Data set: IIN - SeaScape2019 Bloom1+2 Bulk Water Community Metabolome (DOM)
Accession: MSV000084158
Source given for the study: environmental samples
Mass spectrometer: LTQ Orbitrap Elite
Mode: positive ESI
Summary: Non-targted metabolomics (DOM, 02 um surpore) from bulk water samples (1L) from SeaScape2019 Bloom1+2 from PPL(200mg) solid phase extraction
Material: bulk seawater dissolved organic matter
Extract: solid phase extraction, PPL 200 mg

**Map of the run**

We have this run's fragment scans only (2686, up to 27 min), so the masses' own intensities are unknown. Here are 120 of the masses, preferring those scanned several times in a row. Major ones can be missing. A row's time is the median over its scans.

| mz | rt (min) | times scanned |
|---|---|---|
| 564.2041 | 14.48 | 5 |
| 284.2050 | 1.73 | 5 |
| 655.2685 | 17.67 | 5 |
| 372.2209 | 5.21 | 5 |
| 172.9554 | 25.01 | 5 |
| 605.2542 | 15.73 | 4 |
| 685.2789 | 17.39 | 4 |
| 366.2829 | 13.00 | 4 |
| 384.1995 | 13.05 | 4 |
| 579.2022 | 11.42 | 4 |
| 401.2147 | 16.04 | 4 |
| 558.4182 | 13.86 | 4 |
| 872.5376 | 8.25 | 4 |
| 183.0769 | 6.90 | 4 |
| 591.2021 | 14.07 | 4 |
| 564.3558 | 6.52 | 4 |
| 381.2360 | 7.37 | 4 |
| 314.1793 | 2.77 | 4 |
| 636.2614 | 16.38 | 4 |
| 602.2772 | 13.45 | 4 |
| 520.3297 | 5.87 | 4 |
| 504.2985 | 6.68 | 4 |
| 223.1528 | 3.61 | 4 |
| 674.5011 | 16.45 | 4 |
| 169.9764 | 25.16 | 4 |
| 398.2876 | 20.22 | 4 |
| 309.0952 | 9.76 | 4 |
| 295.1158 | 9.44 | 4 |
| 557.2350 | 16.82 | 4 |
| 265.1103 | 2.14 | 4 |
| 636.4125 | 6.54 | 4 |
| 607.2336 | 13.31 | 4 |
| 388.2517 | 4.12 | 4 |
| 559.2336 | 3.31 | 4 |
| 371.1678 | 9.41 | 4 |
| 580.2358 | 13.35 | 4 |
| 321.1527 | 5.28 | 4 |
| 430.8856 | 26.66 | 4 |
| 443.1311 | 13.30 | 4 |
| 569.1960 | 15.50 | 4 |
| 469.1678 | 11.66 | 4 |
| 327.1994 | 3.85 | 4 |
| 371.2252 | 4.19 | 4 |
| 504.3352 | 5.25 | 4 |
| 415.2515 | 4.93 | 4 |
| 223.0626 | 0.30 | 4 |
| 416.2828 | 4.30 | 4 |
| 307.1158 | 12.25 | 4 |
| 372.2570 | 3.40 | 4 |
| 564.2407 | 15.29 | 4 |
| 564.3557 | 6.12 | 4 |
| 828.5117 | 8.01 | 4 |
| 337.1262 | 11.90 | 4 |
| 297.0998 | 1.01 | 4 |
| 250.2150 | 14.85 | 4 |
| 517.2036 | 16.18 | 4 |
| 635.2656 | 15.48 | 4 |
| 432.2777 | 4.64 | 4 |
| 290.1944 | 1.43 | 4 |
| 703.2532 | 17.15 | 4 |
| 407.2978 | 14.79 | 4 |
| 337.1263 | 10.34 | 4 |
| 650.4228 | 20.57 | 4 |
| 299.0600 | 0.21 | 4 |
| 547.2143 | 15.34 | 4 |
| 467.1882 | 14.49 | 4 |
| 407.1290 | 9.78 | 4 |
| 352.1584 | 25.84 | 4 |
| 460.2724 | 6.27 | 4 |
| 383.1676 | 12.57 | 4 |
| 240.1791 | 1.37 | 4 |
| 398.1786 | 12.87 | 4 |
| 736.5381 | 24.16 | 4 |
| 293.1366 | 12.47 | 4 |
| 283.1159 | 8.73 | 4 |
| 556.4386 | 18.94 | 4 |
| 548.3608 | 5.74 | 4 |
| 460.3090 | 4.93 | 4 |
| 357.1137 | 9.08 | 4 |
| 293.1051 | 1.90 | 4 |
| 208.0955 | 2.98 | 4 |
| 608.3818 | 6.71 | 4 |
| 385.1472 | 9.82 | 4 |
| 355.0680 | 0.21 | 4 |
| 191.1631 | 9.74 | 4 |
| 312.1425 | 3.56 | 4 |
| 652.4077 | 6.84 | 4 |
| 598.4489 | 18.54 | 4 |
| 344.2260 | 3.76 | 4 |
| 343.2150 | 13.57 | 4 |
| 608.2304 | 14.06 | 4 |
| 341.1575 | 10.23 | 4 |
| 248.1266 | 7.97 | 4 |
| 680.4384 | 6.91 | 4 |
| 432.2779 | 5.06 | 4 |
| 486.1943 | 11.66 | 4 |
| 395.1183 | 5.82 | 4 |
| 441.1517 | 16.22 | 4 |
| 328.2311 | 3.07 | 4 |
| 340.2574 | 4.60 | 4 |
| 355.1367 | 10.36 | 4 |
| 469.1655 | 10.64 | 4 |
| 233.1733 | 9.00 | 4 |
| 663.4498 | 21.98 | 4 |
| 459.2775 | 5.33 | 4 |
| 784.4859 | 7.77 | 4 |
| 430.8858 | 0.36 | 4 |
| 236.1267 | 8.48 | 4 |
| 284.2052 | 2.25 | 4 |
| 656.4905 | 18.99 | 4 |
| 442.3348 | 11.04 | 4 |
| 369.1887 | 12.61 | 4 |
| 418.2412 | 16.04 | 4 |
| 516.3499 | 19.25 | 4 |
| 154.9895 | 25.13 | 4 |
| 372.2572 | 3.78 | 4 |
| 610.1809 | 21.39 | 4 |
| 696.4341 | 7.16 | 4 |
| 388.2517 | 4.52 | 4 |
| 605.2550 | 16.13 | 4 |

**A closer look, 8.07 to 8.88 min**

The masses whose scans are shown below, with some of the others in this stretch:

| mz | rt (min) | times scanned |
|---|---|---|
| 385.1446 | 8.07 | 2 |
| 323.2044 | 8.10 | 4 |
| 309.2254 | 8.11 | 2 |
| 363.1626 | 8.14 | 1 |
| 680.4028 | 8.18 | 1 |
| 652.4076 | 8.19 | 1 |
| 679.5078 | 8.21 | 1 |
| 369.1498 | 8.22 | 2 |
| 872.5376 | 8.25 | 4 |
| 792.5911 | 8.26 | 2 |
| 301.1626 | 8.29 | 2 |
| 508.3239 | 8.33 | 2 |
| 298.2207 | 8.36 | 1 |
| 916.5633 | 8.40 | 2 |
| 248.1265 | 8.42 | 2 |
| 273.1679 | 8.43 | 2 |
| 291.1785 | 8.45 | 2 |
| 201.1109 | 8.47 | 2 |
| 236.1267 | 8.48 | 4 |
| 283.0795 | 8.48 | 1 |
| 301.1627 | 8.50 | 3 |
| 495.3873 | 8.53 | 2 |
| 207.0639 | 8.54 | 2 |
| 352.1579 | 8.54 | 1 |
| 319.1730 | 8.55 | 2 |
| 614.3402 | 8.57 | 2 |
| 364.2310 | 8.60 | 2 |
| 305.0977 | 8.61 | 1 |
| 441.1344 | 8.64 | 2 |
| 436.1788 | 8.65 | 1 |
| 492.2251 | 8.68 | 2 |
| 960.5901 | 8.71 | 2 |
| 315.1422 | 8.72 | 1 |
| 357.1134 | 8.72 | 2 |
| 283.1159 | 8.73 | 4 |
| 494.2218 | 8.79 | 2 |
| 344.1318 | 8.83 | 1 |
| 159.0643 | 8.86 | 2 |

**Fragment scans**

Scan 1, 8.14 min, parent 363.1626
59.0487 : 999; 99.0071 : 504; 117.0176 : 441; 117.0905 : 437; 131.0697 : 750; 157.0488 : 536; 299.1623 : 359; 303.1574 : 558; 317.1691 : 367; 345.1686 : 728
Tentative composition C16H27O9+.
Assigned peaks: 59.0487: C3H7O+; 99.0071: C4H3O3+; 117.0176: C4H5O4+; 117.0905: C6H13O2+; 131.0697: C6H11O3+; 157.0488: C7H9O4+

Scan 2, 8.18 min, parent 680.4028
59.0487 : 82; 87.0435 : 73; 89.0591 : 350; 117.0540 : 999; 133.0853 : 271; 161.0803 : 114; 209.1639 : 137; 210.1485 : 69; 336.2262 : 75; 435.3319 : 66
Tentatively COC(=O)COCCOCCOCCOCCOCCOCCOCCOCCOCCOCCOCCOCCOCCO (C29H58O16, [M+NH4]+). Likely class: Carboxylic acids and derivatives.
Candidates for C29H58O16 [M+NH4]+, with the chance of each: COC(=O)COCCOCCOCCOCCOCCOCCOCCOCCOCCOCCOCCOCCOCCO, p=65%; O=C(O)CCOCCOCCOCCOCCOCCOCCOCCOCCOCCOCCOCCOCCOCCO, p=3%; other, p=32%
Assigned peaks: 59.0487: C3H7O+; 87.0435: C4H7O2+; 89.0591: C4H9O2+; 117.0540: C5H9O3+; 133.0853: C6H13O3+; 161.0803: C7H13O4+; 210.1485: C12H20NO2+

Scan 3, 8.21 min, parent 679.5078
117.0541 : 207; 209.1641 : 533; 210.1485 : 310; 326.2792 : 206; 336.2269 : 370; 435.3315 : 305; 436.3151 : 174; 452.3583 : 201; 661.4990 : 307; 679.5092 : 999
Tentatively O=C1CCCCC(=O)NCCCCCCNC(=O)CCCCC(=O)NCCCCCCNC(=O)CCCCC(=O)NCCCCCCN1 (C36H66N6O6, [M+H]+). This scan alone may not settle the call.
Candidates for C36H66N6O6 [M+H]+, with the chance of each: O=C1CCCCC(=O)NCCCCCCNC(=O)CCCCC(=O)NCCCCCCNC(=O)CCCCC(=O)NCCCCCCN1, p=54%; other, p=46%
Assigned peaks: 117.0541: C5H9O3+; 209.1641: C12H21N2O+; 210.1485: C12H20NO2+; 326.2792: C18H36N3O2+; 336.2269: C18H30N3O3+; 435.3315: C24H43N4O3+; 436.3151: C24H42N3O4+; 452.3583: C24H46N5O3+; 661.4990: C36H65N6O5+; 679.5092: C36H67N6O6+ (precursor)

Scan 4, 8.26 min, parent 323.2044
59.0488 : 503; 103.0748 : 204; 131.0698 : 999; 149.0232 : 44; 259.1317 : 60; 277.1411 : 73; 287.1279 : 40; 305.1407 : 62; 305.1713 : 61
C15H31O7+; most likely C15H30O7 as [M+H]+. No structure assigned. Likely class: Organooxygen compounds.
Candidates for C15H30O7 [M+H]+, with the chance of each: CC(O)COC(C)COC(C)COC(C)COC(C)C(=O)O (in silico), p=16%; CC(O)COC(C)COC(C)COC(C)COCCC(=O)O, p=3%; other, p=81%
Assigned peaks: 59.0488: C3H7O+; 103.0748: C5H11O2+; 131.0698: C6H11O3+

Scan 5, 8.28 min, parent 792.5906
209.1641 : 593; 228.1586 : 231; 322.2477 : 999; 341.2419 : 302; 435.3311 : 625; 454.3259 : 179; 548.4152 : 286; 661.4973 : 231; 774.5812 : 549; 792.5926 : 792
Neutral losses: H2O to 774.5812.

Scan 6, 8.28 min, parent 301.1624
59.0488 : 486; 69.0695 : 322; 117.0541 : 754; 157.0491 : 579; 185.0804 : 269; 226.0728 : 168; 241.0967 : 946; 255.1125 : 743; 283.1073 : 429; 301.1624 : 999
Tentative composition C15H25O6+. This scan alone may not settle the call.
Assigned peaks: 59.0488: C3H7O+; 69.0695: C5H9+; 117.0541: C5H9O3+; 157.0491: C7H9O4+; 185.0804: C9H13O4+; 301.1624: C15H25O6+ (precursor)

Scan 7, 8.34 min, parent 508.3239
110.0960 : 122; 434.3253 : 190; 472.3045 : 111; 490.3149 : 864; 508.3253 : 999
Ion formula C28H46NO7+; adduct and structure open.
Assigned peaks: 110.0960: C7H12N+; 434.3253: C26H44NO4+; 472.3045: C28H42NO5+; 490.3149: C28H44NO6+; 508.3253: C28H46NO7+ (precursor)

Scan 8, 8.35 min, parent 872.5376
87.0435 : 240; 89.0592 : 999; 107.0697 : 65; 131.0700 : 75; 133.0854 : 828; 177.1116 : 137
C38H82NO20+; most likely C38H78O20 as [M+NH4]+. No structure assigned. Likely class: Organooxygen compounds.
Candidates for C38H78O20 [M+NH4]+, with the chance of each: OCCOCCOCCOCCOCCOCCOCCOCCOCCOCCOCCOCCOCCOCCOCCOCCOCCOCCOCCO, p=61%; other, p=39%
Assigned peaks: 87.0435: C4H7O2+; 89.0592: C4H9O2+; 107.0697: C4H11O3+; 131.0700: C6H11O3+; 133.0854: C6H13O3+; 177.1116: C8H17O4+

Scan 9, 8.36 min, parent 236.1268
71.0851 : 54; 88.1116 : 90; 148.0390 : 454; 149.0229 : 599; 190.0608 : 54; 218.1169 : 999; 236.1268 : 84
C13H18NO3+; most likely C13H17NO3 as [M+H]+. No structure assigned. Likely class: Benzene and substituted derivatives.
Candidates for C13H17NO3 [M+H]+, with the chance of each: 2-(2-methylbutylcarbamoyl)benzoic acid, CCC(C)CNC(=O)c1ccccc1C(=O)O, p=20%; 2-(3-methylbutylcarbamoyl)benzoic acid, CC(C)CCNC(=O)c1ccccc1C(=O)O, p=5%; other, p=75%
Assigned peaks: 71.0851: C5H11+; 88.1116: C5H14N+; 148.0390: C8H6NO2+; 149.0229: C8H5O3+; 218.1169: C13H16NO2+; 236.1268: C13H18NO3+ (precursor)

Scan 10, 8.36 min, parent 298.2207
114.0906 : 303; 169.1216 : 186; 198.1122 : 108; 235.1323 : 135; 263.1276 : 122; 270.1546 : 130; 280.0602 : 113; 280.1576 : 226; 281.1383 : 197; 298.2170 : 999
Small ions: 114.0906 C6H12NO+.

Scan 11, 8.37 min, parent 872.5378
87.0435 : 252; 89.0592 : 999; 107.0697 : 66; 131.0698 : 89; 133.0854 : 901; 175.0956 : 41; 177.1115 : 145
C38H82NO20+; most likely C38H78O20 as [M+NH4]+. No structure assigned. Likely class: Organooxygen compounds.
Candidates for C38H78O20 [M+NH4]+, with the chance of each: OCCOCCOCCOCCOCCOCCOCCOCCOCCOCCOCCOCCOCCOCCOCCOCCOCCOCCOCCO, p=61%; other, p=39%
Assigned peaks: 87.0435: C4H7O2+; 89.0592: C4H9O2+; 107.0697: C4H11O3+; 131.0698: C6H11O3+; 133.0854: C6H13O3+; 175.0956: C8H15O4+; 177.1115: C8H17O4+

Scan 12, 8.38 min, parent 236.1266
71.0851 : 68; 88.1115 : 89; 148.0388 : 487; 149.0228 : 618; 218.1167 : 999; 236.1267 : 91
C13H18NO3+; most likely C13H17NO3 as [M+H]+. No structure assigned. Likely class: Benzene and substituted derivatives.
Candidates for C13H17NO3 [M+H]+, with the chance of each: 2-(2-methylbutylcarbamoyl)benzoic acid, CCC(C)CNC(=O)c1ccccc1C(=O)O, p=20%; 2-(3-methylbutylcarbamoyl)benzoic acid, CC(C)CCNC(=O)c1ccccc1C(=O)O, p=5%; other, p=75%
Assigned peaks: 71.0851: C5H11+; 88.1115: C5H14N+; 148.0388: C8H6NO2+; 149.0228: C8H5O3+; 218.1167: C13H16NO2+; 236.1267: C13H18NO3+ (precursor)

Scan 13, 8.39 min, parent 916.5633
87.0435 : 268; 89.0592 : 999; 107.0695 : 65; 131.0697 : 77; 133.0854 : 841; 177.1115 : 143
Likely OCCOCCOCCOCCOCCOCCOCCOCCOCCOCCOCCOCCOCCOCCOCCOCCOCCOCCOCCOCCO (C40H82O21, [M+NH4]+). Likely class: Organooxygen compounds.
Candidates for C40H82O21 [M+NH4]+, with the chance of each: OCCOCCOCCOCCOCCOCCOCCOCCOCCOCCOCCOCCOCCOCCOCCOCCOCCOCCOCCOCCO, p=77%; other, p=23%
Assigned peaks: 87.0435: C4H7O2+; 89.0592: C4H9O2+ from *CCOCCO; 107.0695: C4H11O3+ from *OCCOCCO; 131.0697: C6H11O3+; 133.0854: C6H13O3+ from *CCOCCOCCO; 177.1115: C8H17O4+ from *CCOCCOCCOCCO

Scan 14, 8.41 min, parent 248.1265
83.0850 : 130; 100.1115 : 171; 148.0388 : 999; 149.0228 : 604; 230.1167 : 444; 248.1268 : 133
Ion formula C14H18NO3+; adduct and structure open. Likely class: Benzene and substituted derivatives.
Assigned peaks: 83.0850: C6H11+; 100.1115: C6H14N+; 148.0388: C8H6NO2+; 149.0228: C8H5O3+; 230.1167: C14H16NO2+; 248.1268: C14H18NO3+ (precursor)

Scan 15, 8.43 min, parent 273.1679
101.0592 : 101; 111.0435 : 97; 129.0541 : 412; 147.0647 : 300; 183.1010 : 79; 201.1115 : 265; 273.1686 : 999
Ion formula C14H25O5+; adduct and structure open.
Assigned peaks: 101.0592: C5H9O2+; 111.0435: C6H7O2+; 129.0541: C6H9O3+; 147.0647: C6H11O4+; 183.1010: C10H15O3+; 201.1115: C10H17O4+; 273.1686: C14H25O5+ (precursor)

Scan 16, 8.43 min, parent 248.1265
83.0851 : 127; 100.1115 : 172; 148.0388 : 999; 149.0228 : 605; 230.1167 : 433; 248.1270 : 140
Likely 2-(cyclohexylcarbamoyl)benzoic acid, O=C(O)c1ccccc1C(=O)NC1CCCCC1 (C14H17NO3, [M+H]+). Likely class: Benzene and substituted derivatives.
Candidates for C14H17NO3 [M+H]+, with the chance of each: 2-(cyclohexylcarbamoyl)benzoic acid, O=C(O)c1ccccc1C(=O)NC1CCCCC1, p=76%; other, p=24%
Assigned peaks: 83.0851: C6H11+ from *C1CCCCC1; 100.1115: C6H14N+ from *NC1CCCCC1; 148.0388: C8H6NO2+; 149.0228: C8H5O3+ from *C(=O)c1ccccc1C(=O)O; 230.1167: C14H16NO2+; 248.1270: C14H18NO3+ (precursor)

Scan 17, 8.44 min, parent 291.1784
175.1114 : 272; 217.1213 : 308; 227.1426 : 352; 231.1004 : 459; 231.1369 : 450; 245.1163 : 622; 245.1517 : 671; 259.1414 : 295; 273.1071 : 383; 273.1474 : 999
Ion formula C14H27O6+; adduct and structure open. Another ion of the same compound would help confirm this.

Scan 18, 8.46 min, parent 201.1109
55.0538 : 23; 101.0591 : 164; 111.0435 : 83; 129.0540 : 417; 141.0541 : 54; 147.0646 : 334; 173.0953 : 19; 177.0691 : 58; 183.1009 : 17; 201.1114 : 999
Ion formula C10H17O4+; adduct and structure open.
Assigned peaks: 55.0538: C4H7+; 101.0591: C5H9O2+; 111.0435: C6H7O2+; 129.0540: C6H9O3+; 141.0541: C7H9O3+; 147.0646: C6H11O4+; 183.1009: C10H15O3+; 201.1114: C10H17O4+ (precursor)

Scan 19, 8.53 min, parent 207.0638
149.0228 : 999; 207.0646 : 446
Ion formula C11H11O4+; adduct and structure open. This scan alone may not settle the call.
Assigned peaks: 149.0228: C8H5O3+; 207.0646: C11H11O4+ (precursor)

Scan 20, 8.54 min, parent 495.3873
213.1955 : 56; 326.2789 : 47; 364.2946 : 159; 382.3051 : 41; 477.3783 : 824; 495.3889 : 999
C27H51N4O4+; most likely C27H50N4O4 as [M+H]+. No structure assigned. Likely class: Lactams.
Assigned peaks: 213.1955: C12H25N2O+; 326.2789: C18H36N3O2+; 364.2946: C21H38N3O2+; 382.3051: C21H40N3O3+; 477.3783: C27H49N4O3+; 495.3889: C27H51N4O4+ (precursor)

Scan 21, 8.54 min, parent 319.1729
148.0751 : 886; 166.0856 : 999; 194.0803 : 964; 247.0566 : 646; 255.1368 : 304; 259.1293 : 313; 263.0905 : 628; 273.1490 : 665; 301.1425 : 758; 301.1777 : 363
Tentative composition C15H27O7+. Another ion of the same compound would help confirm this.

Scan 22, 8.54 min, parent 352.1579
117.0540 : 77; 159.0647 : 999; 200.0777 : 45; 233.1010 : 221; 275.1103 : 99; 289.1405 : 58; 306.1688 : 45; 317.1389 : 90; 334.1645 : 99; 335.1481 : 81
Tentatively [2-acetyloxy-3-(2,3-diacetyloxypropoxy)propyl] acetate, CC(=O)OCC(COCC(COC(C)=O)OC(C)=O)OC(C)=O or a related isomer (C14H22O9, [M+NH4]+).
Candidates for C14H22O9 [M+NH4]+, with the chance of each: [2-acetyloxy-3-(2,3-diacetyloxypropoxy)propyl] acetate, CC(=O)OCC(COCC(COC(C)=O)OC(C)=O)OC(C)=O, p=34%; CC(=O)OCC(COC(C)=O)OC(COC(C)=O)COC(C)=O, p=11%; CC(=O)OCC(COC(C)=O)OCC(COC(C)=O)OC(C)=O, p=7%; other, p=48%
Assigned peaks: 117.0540: C5H9O3+; 159.0647: C7H11O4+; 233.1010: C10H17O6+

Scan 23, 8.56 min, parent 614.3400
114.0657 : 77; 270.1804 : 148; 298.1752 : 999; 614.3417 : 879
Formula only (level 4): C33H47N3O8, [M+H]+.
Assigned peaks: 114.0657: C4H8N3O+; 270.1804: C13H24N3O3+; 298.1752: C14H24N3O4+; 614.3417: C33H48N3O8+ (precursor)

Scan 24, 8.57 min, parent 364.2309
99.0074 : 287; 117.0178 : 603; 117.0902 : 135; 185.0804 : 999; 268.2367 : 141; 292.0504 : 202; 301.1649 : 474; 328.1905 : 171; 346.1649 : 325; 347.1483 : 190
C17H34NO7+; most likely C17H30O7 as [M+NH4]+. No structure assigned.
Assigned peaks: 99.0074: C4H3O3+; 117.0178: C4H5O4+; 117.0902: C6H13O2+; 185.0804: C9H13O4+

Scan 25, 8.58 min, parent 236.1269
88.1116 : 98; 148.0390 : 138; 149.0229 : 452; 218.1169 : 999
C13H18NO3+; most likely C13H17NO3 as [M+H]+. No structure assigned. Likely class: Benzene and substituted derivatives.
Candidates for C13H17NO3 [M+H]+, with the chance of each: 2-(2-methylbutylcarbamoyl)benzoic acid, CCC(C)CNC(=O)c1ccccc1C(=O)O, p=20%; 2-(3-methylbutylcarbamoyl)benzoic acid, CC(C)CCNC(=O)c1ccccc1C(=O)O, p=5%; other, p=75%
Assigned peaks: 88.1116: C5H14N+; 148.0390: C8H6NO2+; 149.0229: C8H5O3+; 218.1169: C13H16NO2+

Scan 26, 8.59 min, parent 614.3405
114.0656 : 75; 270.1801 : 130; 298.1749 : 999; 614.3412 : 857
Candidate ion formulas, none certain: C33H48N3O8+ 0.62. If right, neutral C33H47N3O8, [M+H]+. Under C33H48N3O8+: fragments: 298.1749 C14H24N3O4+, 270.1801 C13H24N3O3+, 114.0656 C4H8N3O+.

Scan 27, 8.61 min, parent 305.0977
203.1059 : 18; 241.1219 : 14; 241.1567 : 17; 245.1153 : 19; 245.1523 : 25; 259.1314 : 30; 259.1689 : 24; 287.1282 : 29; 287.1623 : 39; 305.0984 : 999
Ion formula C14H18NaO6+; adduct and structure open. Another ion of the same compound would help confirm this.

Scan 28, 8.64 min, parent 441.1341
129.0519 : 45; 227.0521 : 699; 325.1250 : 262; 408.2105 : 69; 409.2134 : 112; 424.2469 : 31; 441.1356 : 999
C18H26NaO11+; most likely C18H26O11 as [M+Na]+. No structure assigned. Likely class: Carboxylic acids and derivatives.
Assigned peaks: 129.0519: C4H10NaO3+; 227.0521: C8H12NaO6+; 325.1250: C14H22NaO7+; 441.1356: C18H26NaO11+ (precursor)

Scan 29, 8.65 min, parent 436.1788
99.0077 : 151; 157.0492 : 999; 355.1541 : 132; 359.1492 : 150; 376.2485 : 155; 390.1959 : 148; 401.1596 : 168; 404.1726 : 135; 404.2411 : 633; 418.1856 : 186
Comes out with scan 28, and the two masses fit one molecule, C18H26O11, as [M+Na]+ there and [M+NH4]+ here. The ion is then C18H30NO11+.

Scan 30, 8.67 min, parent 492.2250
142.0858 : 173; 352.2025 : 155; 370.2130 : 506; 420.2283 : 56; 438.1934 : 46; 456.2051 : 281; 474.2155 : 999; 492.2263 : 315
Neutral losses: H2O to 474.2155, 2 H2O to 456.2051. Small ions: 142.0858 C7H12NO2+.

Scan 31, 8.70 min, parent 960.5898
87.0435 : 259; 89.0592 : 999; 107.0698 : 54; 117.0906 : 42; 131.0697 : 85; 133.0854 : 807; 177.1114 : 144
Likely OCCOCCOCCOCCOCCOCCOCCOCCOCCOCCOCCOCCOCCOCCOCCOCCOCCOCCOCCOCCOCCO (C42H86O22, [M+NH4]+). Likely class: Organooxygen compounds.
Candidates for C42H86O22 [M+NH4]+, with the chance of each: OCCOCCOCCOCCOCCOCCOCCOCCOCCOCCOCCOCCOCCOCCOCCOCCOCCOCCOCCOCCOCCO, p=77%; other, p=23%
Assigned peaks: 87.0435: C4H7O2+; 89.0592: C4H9O2+ from *CCOCCO; 107.0698: C4H11O3+ from *OCCOCCO; 117.0906: C6H13O2+; 131.0697: C6H11O3+; 133.0854: C6H13O3+ from *CCOCCOCCO; 177.1114: C8H17O4+ from *CCOCCOCCOCCO

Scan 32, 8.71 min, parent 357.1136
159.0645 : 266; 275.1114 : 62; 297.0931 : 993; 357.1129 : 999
C14H22NaO9+; most likely C14H22O9 as [M+Na]+. No structure assigned.
Candidates for C14H22O9 [M+Na]+, with the chance of each: [2-acetyloxy-3-(2,3-diacetyloxypropoxy)propyl] acetate, CC(=O)OCC(COCC(COC(C)=O)OC(C)=O)OC(C)=O, p=43%; CC(=O)OCC(COC(C)=O)OCC(COC(C)=O)OC(C)=O, p=13%; CC(=O)OCC(COC(C)=O)OC(COC(C)=O)COC(C)=O, p=9%; other, p=35%
Assigned peaks: 159.0645: C7H11O4+; 275.1114: C12H19O7+; 297.0931: C12H18NaO7+; 357.1129: C14H22NaO9+ (precursor)

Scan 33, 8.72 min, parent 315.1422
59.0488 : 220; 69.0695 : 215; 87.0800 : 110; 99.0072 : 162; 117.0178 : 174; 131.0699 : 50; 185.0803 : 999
Tentative composition C15H23O7+.
Candidates for C15H22O7 [M+H]+, with the chance of each: CC1(C)COC(=O)C=CC(=O)OCC(C)(C)COC(=O)OC1 (in silico), p=12%; other, p=88%
Assigned peaks: 59.0488: C3H7O+; 69.0695: C5H9+; 87.0800: C5H11O+; 99.0072: C4H3O3+; 117.0178: C4H5O4+; 131.0699: C6H11O3+; 185.0803: C9H13O4+

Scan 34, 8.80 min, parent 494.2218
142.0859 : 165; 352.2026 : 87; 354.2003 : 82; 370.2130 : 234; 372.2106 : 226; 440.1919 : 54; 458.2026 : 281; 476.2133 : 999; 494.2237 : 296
Candidate ion formulas, none certain: C25H33N3NaO6+ 0.12. Neutral losses: H2O to 476.2133, 2 H2O to 458.2026. Small ions: 142.0859 C7H12NO2+.

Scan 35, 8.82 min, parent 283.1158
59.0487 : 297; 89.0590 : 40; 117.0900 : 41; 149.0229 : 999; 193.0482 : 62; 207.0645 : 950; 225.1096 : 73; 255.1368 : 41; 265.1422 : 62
C14H19O6+; most likely C14H18O6 as [M+H]+. No structure assigned. Likely class: Benzene and substituted derivatives.
Candidates for C14H18O6 [M+H]+, with the chance of each: Bis(2-methoxyethyl) phthalate, COCCOC(=O)c1ccccc1C(=O)OCCOC, p=29%; bis(2-hydroxypropyl) benzene-1,2-dicarboxylate, CC(O)COC(=O)c1ccccc1C(=O)OCC(C)O, p=20%; bis(3-hydroxypropyl) benzene-1,2-dicarboxylate, O=C(OCCCO)c1ccccc1C(=O)OCCCO, p=10%; other, p=41%
Assigned peaks: 59.0487: C3H7O+; 89.0590: C4H9O2+; 117.0900: C6H13O2+; 149.0229: C8H5O3+; 193.0482: C10H9O4+; 207.0645: C11H11O4+

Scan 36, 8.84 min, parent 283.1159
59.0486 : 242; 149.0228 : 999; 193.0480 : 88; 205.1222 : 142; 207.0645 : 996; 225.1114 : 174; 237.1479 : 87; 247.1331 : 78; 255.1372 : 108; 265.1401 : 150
C14H19O6+; most likely C14H18O6 as [M+H]+. No structure assigned. Likely class: Benzene and substituted derivatives.
Candidates for C14H18O6 [M+H]+, with the chance of each: Bis(2-methoxyethyl) phthalate, COCCOC(=O)c1ccccc1C(=O)OCCOC, p=29%; bis(2-hydroxypropyl) benzene-1,2-dicarboxylate, CC(O)COC(=O)c1ccccc1C(=O)OCC(C)O, p=20%; bis(3-hydroxypropyl) benzene-1,2-dicarboxylate, O=C(OCCCO)c1ccccc1C(=O)OCCCO, p=10%; other, p=41%
Assigned peaks: 59.0486: C3H7O+; 149.0228: C8H5O3+; 193.0480: C10H9O4+; 205.1222: C13H17O2+; 207.0645: C11H11O4+; 225.1114: C12H17O4+

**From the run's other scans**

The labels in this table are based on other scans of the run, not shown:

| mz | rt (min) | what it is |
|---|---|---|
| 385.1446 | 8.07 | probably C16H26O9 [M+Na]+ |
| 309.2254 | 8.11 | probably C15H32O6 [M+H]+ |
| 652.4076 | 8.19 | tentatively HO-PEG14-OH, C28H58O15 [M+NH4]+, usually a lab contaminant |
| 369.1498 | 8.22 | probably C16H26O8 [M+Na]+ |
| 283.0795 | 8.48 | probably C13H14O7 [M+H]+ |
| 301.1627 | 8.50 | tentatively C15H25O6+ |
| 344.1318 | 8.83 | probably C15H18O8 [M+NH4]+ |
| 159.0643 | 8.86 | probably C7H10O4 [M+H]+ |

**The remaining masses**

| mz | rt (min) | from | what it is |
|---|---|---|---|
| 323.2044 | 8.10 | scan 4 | probably C15H30O7 [M+H]+ |
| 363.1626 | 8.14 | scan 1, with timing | probably [M+H]+ of the molecule that gives 385.1446 (C16H26O9) |
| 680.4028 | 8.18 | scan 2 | tentatively COC(=O)COCCOCCOCCOCCOCCOCCOCCOCCOCCOCCOCCOCCOCCO, C29H58O16 [M+NH4]+, usually a lab contaminant |
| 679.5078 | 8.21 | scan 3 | tentatively O=C1CCCCC(=O)NCCCCCCNC(=O)CCCCC(=O)NCCCCCCNC(=O)CCCCC(=O)NCCCCCCN1, C36H66N6O6 [M+H]+, usually a lab contaminant |
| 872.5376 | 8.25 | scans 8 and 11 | probably C38H78O20 [M+NH4]+, in a PEG-type series, so probably a contaminant |
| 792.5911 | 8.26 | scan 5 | unassigned |
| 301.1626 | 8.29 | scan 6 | tentatively C15H25O6+ |
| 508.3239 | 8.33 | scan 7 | C28H46NO7+ |
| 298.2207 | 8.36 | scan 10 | unassigned |
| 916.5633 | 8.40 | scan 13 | likely OCCOCCOCCOCCOCCOCCOCCOCCOCCOCCOCCOCCOCCOCCOCCOCCOCCOCCOCCOCCO, C40H82O21 [M+NH4]+, usually a lab contaminant |
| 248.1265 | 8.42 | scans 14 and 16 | likely 2-(cyclohexylcarbamoyl)benzoic acid, C14H17NO3 [M+H]+ |
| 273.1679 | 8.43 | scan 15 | C14H25O5+ |
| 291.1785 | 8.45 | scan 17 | probably C14H27O6+ |
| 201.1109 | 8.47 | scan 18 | C10H17O4+ |
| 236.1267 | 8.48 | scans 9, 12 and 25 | probably C13H17NO3 [M+H]+ |
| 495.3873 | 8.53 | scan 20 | probably C27H50N4O4 [M+H]+ |
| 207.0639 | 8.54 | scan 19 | probably C11H11O4+ |
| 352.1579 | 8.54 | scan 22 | tentatively [2-acetyloxy-3-(2,3-diacetyloxypropoxy)propyl] acetate or an isomer, C14H22O9 [M+NH4]+ |
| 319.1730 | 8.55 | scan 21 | tentatively C15H27O7+ |
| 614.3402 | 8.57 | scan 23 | probably C33H47N3O8 [M+H]+ |
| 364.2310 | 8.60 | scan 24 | probably C17H30O7 [M+NH4]+ |
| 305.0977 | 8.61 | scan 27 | probably C14H18NaO6+ |
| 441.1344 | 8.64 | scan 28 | probably C18H26O11 [M+Na]+ |
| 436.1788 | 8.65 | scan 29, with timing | probably [M+NH4]+ of the molecule that gives 441.1344 (C18H26O11) |
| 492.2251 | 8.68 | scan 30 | unassigned |
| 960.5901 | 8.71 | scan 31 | likely OCCOCCOCCOCCOCCOCCOCCOCCOCCOCCOCCOCCOCCOCCOCCOCCOCCOCCOCCOCCOCCO, C42H86O22 [M+NH4]+, usually a lab contaminant |
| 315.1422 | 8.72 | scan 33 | tentatively C15H23O7+ |
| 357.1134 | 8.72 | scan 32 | probably C14H22O9 [M+Na]+ |
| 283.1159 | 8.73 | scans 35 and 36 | probably C14H18O6 [M+H]+ |
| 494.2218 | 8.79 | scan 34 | unassigned |

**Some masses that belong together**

- At 8.07 min, 2 masses probably come from one molecule, C16H26O9: 385.1446 [M+Na]+ and 363.1626 [M+H]+.
- At 8.64 min, 2 masses probably come from one molecule, C18H26O11: 441.1344 [M+Na]+ and 436.1788 [M+NH4]+.